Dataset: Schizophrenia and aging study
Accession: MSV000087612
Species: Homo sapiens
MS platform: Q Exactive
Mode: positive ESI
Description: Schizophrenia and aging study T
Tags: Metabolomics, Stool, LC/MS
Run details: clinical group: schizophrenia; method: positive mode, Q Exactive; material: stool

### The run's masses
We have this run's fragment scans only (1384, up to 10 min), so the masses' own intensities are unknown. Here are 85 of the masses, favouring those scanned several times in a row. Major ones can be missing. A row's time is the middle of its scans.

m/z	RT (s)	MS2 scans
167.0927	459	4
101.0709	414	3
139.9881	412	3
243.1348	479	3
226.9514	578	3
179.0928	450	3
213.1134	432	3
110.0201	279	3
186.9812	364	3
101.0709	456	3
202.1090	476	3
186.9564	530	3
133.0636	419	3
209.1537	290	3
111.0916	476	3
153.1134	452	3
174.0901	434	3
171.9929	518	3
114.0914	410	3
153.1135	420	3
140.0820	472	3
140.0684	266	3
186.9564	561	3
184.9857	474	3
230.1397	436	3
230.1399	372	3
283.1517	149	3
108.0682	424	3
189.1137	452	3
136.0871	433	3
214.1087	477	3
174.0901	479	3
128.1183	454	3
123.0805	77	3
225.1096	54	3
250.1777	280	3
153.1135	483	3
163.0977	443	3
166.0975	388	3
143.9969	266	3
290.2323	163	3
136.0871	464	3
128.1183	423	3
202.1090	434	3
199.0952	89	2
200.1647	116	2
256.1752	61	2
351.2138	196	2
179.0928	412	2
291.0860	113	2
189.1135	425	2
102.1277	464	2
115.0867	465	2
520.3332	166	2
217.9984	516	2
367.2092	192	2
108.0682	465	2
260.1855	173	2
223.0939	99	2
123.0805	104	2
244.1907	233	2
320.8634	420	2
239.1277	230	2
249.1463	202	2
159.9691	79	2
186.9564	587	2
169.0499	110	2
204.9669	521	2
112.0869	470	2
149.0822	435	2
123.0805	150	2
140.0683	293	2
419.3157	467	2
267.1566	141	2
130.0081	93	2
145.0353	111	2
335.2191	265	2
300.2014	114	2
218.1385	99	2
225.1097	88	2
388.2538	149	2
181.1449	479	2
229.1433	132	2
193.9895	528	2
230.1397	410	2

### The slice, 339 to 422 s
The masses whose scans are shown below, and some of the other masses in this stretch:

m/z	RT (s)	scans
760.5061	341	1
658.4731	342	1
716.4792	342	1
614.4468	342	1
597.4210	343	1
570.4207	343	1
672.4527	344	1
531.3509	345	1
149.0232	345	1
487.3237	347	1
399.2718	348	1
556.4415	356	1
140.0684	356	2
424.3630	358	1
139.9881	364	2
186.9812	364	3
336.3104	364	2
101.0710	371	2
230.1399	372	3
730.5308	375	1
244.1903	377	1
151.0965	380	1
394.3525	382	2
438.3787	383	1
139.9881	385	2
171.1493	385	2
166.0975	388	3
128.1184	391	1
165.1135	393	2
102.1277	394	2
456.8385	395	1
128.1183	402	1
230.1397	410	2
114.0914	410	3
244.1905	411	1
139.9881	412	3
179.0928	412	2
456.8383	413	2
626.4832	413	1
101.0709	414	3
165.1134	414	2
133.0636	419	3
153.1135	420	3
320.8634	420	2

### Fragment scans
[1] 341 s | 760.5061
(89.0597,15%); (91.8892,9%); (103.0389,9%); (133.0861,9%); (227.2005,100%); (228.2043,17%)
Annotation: [M+NH4]+ of C36H70O15; a weak lead is CCCCCCCCCCCC(=O)OCCOCCOCCOCCOCCOCCOCCOCCOCCOCCOCCOCC(=O)O or something close to it. Estimated probability 0.63.
Peak formulas, by exact mass:
- 89.0597 C4H9O2+
- 103.0389 C4H7O3+
- 133.0861 C6H13O3+
- 227.2005 C14H27O2+

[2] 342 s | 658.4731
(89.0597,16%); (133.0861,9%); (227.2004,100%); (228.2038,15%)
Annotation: [M+NH4]+ of C32H64O12; a weak lead is CCCCCCCCCCCC(=O)OCCOCCOCCOCCOCCOCCOCCOCCOCCOCCO or something close to it. Estimated probability 0.69.
Peak formulas, by exact mass:
- 89.0597 C4H9O2+
- 133.0861 C6H13O3+
- 227.2004 C14H27O2+

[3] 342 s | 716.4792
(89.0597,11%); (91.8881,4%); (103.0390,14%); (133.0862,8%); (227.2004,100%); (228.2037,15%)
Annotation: [M+NH4]+ of C34H66O14; a weak lead is CCCCCCCCCCCC(=O)OCCOCCOCCOCCOCCOCCOCCOCCOCCOCCOCC(=O)O or something close to it. Estimated probability 0.63.
Peak formulas, by exact mass:
- 89.0597 C4H9O2+
- 103.0390 C4H7O3+
- 133.0862 C6H13O3+
- 227.2004 C14H27O2+

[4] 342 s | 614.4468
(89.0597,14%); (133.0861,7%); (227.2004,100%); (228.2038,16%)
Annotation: [M+NH4]+ of C30H60O11; a weak lead is CCCCCCCCCCCC(=O)OCCOCCOCCOCCOCCOCCOCCOCCOCCO or something close to it. Estimated probability 0.62. Likely class: Fatty Acyls.
Peak formulas, by exact mass:
- 89.0597 C4H9O2+
- 133.0861 C6H13O3+
- 227.2004 C14H27O2+

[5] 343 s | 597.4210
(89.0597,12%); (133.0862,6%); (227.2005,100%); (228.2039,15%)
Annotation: Comes out with scan 4, and the two masses fit one molecule, C30H60O11, as [M+NH4]+ there and [M+H]+ here. [M+H]+ of C30H60O11; probably CCCCCCCCCCCC(=O)OCCOCCOCCOCCOCCOCCOCCOCCOCCO or a near isomer. Estimated probability 0.70.
Peak formulas, by exact mass:
- 89.0597 C4H9O2+
- 133.0862 C6H13O3+
- 227.2005 C14H27O2+

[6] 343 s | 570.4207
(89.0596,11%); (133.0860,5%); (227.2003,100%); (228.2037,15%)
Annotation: [M+NH4]+ of C28H56O10; probably CCCCCCCCCCCC(=O)OCCOCCOCCOCCOCCOCCOCCOCCO or a near isomer. Estimated probability 0.76.
Peak formulas, by exact mass:
- 89.0596 C4H9O2+
- 133.0860 C6H13O3+
- 227.2003 C14H27O2+

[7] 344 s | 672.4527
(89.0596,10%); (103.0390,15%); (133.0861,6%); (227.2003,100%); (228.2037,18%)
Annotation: [M+NH4]+ of C32H62O13; probably CCCCCCCCCCCC(=O)OCCOCCOCCOCCOCCOCCOCCOCCOCCOCC(=O)O or a near isomer. Estimated probability 0.74. Likely class: Carboxylic acids and derivatives.
Peak formulas, by exact mass:
- 89.0596 C4H9O2+
- 103.0390 C4H7O3+
- 133.0861 C6H13O3+
- 227.2003 C14H27O2+

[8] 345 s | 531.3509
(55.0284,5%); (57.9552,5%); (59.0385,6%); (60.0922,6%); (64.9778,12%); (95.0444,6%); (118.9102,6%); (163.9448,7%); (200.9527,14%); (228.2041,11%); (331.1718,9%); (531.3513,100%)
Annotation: Ion formula probably C26H52NaO9+. This ion alone may not settle the call.

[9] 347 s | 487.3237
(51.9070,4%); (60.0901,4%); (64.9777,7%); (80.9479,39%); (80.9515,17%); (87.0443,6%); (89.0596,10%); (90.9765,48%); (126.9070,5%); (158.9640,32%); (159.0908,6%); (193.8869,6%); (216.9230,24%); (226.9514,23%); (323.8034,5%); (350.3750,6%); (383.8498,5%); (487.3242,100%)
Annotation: Small ions: 89.0596 C4H9O2+, 87.0443 C4H7O2+.

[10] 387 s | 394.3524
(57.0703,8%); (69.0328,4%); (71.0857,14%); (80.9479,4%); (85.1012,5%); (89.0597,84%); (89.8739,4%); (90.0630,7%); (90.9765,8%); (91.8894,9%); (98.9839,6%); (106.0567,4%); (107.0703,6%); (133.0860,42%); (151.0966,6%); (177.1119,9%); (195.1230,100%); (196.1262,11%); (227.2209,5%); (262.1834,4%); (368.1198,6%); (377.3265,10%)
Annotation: C21H48NO5+; most likely C21H44O5 as [M+NH4]+. No structure assigned. Estimated probability 0.96. Likely class: Organooxygen compounds.
Peak formulas, by exact mass:
- 57.0703 C4H9+
- 69.0328 C4H5O+
- 71.0857 C5H11+
- 85.1012 C6H13+
- 107.0703 C4H11O3+
- 151.0966 C6H15O4+
- 195.1230 C8H19O5+
- 377.3265 C21H45O5+

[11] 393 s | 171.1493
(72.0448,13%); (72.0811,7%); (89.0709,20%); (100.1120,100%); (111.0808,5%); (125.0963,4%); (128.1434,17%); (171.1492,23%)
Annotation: C9H19N2O+; most likely C9H18N2O as [M+H]+. No structure assigned. Estimated probability 0.92.
Peak formulas, by exact mass:
- 72.0448 C3H6NO+
- 72.0811 C4H10N+
- 89.0709 C3H9N2O+
- 100.1120 C6H14N+
- 111.0808 C7H11O+
- 125.0963 C8H13O+
- 128.1434 C8H18N+
- 171.1492 C9H19N2O+ precursor
Candidates for C9H18N2O [M+H]+, with the chance of each:
- 3-amino-N-cyclohexylpropanamide, NCCC(=O)NC1CCCCC1 (0.04)
- 1-Cyclohexyl-3-ethylurea, CCNC(=O)NC1CCCCC1 (0.04)
- 2-amino-N-cyclohexylpropanamide, CC(N)C(=O)NC1CCCCC1 (0.03)
- something else (0.89)

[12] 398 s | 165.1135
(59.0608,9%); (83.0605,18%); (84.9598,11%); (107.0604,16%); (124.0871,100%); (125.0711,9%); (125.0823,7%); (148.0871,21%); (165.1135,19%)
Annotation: Composition C8H13N4+; not identified further. Estimated probability 1.00.
Peak formulas, by exact mass:
- 59.0608 C2H7N2+
- 83.0605 C4H7N2+
- 107.0604 C6H7N2+
- 124.0871 C6H10N3+
- 125.0823 C5H9N4+
- 148.0871 C8H10N3+
- 165.1135 C8H13N4+ precursor

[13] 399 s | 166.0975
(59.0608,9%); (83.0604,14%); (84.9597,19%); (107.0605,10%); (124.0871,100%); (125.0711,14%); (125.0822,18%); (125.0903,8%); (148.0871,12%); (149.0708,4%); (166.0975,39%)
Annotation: C8H12N3O+; most likely C8H11N3O as [M+H]+. No structure assigned. Estimated probability 0.88.
Peak formulas, by exact mass:
- 59.0608 C2H7N2+
- 83.0604 C4H7N2+
- 107.0605 C6H7N2+
- 124.0871 C6H10N3+
- 125.0711 C6H9N2O+
- 148.0871 C8H10N3+
- 149.0708 C8H9N2O+
- 166.0975 C8H12N3O+ precursor
Candidates for C8H11N3O [M+H]+, with the chance of each:
- N-(2,5-dimethylpyrimidin-4-yl)acetamide, CC(=O)Nc1nc(C)ncc1C (in silico) (0.09)
- CC(=O)Nc1cnc(C)nc1C (in silico) (0.04)
- CC(=O)Nc1nc(C)cnc1C (in silico) (0.04)
- something else (0.83)

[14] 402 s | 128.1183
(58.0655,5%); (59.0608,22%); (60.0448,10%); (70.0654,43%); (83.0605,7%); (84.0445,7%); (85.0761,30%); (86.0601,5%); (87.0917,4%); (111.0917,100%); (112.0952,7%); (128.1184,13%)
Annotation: Composition C6H14N3+; not identified further. Estimated probability 1.00.
Peak formulas, by exact mass:
- 58.0655 C3H8N+
- 59.0608 C2H7N2+
- 70.0654 C4H8N+
- 83.0605 C4H7N2+
- 85.0761 C4H9N2+
- 87.0917 C4H11N2+
- 111.0917 C6H11N2+
- 128.1184 C6H14N3+ precursor
Candidates for C6H13N3 [M+H]+, with the chance of each:
- 2-(2-methyl-4,5-dihydroimidazol-1-yl)ethanamine, CC1=NCCN1CCN (0.10)
- something else (0.90)

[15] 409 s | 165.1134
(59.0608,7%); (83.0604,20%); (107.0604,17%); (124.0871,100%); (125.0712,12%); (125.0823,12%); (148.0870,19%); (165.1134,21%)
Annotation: Composition C8H13N4+; not identified further. Estimated probability 1.00.
Peak formulas, by exact mass:
- 59.0608 C2H7N2+
- 83.0604 C4H7N2+
- 107.0604 C6H7N2+
- 124.0871 C6H10N3+
- 125.0823 C5H9N4+
- 148.0870 C8H10N3+
- 165.1134 C8H13N4+ precursor

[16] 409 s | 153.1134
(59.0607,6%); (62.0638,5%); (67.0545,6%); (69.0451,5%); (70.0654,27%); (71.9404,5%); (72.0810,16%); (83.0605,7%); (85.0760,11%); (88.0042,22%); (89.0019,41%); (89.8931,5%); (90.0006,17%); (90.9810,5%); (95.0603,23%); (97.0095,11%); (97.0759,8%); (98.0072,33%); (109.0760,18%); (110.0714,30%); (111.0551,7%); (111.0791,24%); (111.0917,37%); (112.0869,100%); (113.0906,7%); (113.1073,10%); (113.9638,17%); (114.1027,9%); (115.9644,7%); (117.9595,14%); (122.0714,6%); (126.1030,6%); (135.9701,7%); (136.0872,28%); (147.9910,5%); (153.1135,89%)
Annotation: Composition C7H13N4+; not identified further. Estimated probability 0.99.
Peak formulas, by exact mass:
- 59.0607 C2H7N2+
- 67.0545 C5H7+
- 69.0451 C3H5N2+
- 70.0654 C4H8N+
- 72.0810 C4H10N+
- 83.0605 C4H7N2+
- 85.0760 C4H9N2+
- 95.0603 C5H7N2+
- 97.0759 C5H9N2+
- 109.0760 C6H9N2+
- 110.0714 C5H8N3+
- 111.0917 C6H11N2+
- 112.0869 C5H10N3+
- 113.1073 C6H13N2+
- 114.1027 C5H12N3+
- 122.0714 C6H8N3+
- 126.1030 C6H12N3+
- 136.0872 C7H10N3+
- 153.1135 C7H13N4+ precursor

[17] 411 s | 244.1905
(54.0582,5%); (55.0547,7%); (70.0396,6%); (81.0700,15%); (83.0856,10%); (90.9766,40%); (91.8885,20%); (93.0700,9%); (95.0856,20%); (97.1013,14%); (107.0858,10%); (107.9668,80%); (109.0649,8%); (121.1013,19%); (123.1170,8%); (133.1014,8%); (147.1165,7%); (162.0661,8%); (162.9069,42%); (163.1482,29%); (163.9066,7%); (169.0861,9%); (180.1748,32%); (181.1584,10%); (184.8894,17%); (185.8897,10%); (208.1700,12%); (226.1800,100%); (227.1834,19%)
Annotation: C13H26NO3+; most likely C13H25NO3 as [M+H]+. No structure assigned. Estimated probability 0.93.
Peak formulas, by exact mass:
- 55.0547 C4H7+
- 81.0700 C6H9+
- 83.0856 C6H11+
- 93.0700 C7H9+
- 95.0856 C7H11+
- 97.1013 C7H13+
- 107.0858 C8H11+
- 109.0649 C7H9O+
- 121.1013 C9H13+
- 123.1170 C9H15+
- 133.1014 C10H13+
- 147.1165 C11H15+
- 163.1482 C12H19+
- 180.1748 C12H22N+
- 181.1584 C12H21O+
- 208.1700 C13H22NO+
- 226.1800 C13H24NO2+
Candidates for C13H25NO3 [M+H]+, with the chance of each:
- 13-amino-13-oxotridecanoic acid, NC(=O)CCCCCCCCCCCC(=O)O (in silico) (0.13)
- N-Undecanoylglycine, CCCCCCCCCCC(=O)NCC(=O)O (0.05)
- something else (0.82)

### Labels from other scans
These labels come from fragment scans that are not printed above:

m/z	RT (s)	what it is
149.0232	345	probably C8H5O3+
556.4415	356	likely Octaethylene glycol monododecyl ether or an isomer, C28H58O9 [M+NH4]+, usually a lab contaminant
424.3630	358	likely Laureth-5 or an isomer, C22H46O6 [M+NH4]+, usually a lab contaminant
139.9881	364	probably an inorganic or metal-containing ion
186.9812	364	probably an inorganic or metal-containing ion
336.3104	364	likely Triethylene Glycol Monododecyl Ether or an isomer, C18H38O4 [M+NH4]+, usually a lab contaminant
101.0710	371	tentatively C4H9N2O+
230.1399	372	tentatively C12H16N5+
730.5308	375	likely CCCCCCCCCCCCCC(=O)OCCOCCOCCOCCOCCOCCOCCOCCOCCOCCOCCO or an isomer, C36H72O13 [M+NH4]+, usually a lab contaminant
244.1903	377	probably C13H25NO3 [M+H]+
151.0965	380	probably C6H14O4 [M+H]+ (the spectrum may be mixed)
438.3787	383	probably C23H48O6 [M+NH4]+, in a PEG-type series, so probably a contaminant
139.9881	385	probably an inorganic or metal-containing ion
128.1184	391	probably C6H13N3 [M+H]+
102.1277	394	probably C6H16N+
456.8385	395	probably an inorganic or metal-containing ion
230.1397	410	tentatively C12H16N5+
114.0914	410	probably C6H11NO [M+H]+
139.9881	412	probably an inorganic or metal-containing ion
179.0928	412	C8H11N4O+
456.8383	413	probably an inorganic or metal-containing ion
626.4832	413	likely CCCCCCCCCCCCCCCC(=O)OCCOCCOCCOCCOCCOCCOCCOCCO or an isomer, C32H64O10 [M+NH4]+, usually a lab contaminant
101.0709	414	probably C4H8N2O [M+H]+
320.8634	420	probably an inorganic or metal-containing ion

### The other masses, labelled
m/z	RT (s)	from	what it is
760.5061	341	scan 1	tentatively CCCCCCCCCCCC(=O)OCCOCCOCCOCCOCCOCCOCCOCCOCCOCCOCCOCC(=O)O or an isomer, C36H70O15 [M+NH4]+, usually a lab contaminant
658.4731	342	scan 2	tentatively CCCCCCCCCCCC(=O)OCCOCCOCCOCCOCCOCCOCCOCCOCCOCCO or an isomer, C32H64O12 [M+NH4]+, usually a lab contaminant
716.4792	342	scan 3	tentatively CCCCCCCCCCCC(=O)OCCOCCOCCOCCOCCOCCOCCOCCOCCOCCOCC(=O)O or an isomer, C34H66O14 [M+NH4]+, usually a lab contaminant
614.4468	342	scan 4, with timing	probably [M+NH4]+ of the molecule that gives 597.4210 (likely CCCCCCCCCCCC(=O)OCCOCCOCCOCCOCCOCCOCCOCCOCCO or an isomer), usually a lab contaminant
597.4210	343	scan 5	likely CCCCCCCCCCCC(=O)OCCOCCOCCOCCOCCOCCOCCOCCOCCO or an isomer, C30H60O11 [M+H]+, usually a lab contaminant
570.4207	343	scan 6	likely CCCCCCCCCCCC(=O)OCCOCCOCCOCCOCCOCCOCCOCCO or an isomer, C28H56O10 [M+NH4]+, usually a lab contaminant
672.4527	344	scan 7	likely CCCCCCCCCCCC(=O)OCCOCCOCCOCCOCCOCCOCCOCCOCCOCC(=O)O or an isomer, C32H62O13 [M+NH4]+, usually a lab contaminant
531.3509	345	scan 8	tentatively C26H52NaO9+
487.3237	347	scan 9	not assigned
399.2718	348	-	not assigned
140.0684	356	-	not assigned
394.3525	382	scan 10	probably C21H44O5 [M+NH4]+, in a PEG-type series, so probably a contaminant
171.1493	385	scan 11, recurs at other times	probably C9H18N2O [M+H]+ (perhaps background, or a peak's tail)
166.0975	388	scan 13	probably C8H11N3O [M+H]+
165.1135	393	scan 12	C8H13N4+
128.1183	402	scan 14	C6H14N3+
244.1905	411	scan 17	probably C13H25NO3 [M+H]+
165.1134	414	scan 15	C8H13N4+
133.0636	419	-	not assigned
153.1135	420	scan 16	C7H13N4+

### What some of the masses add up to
- At 343 s, 2 masses probably come from one molecule, likely CCCCCCCCCCCC(=O)OCCOCCOCCOCCOCCOCCOCCOCCOCCO or an isomer (C30H60O11), usually a lab contaminant: 597.4210 [M+H]+ and 614.4468 [M+NH4]+.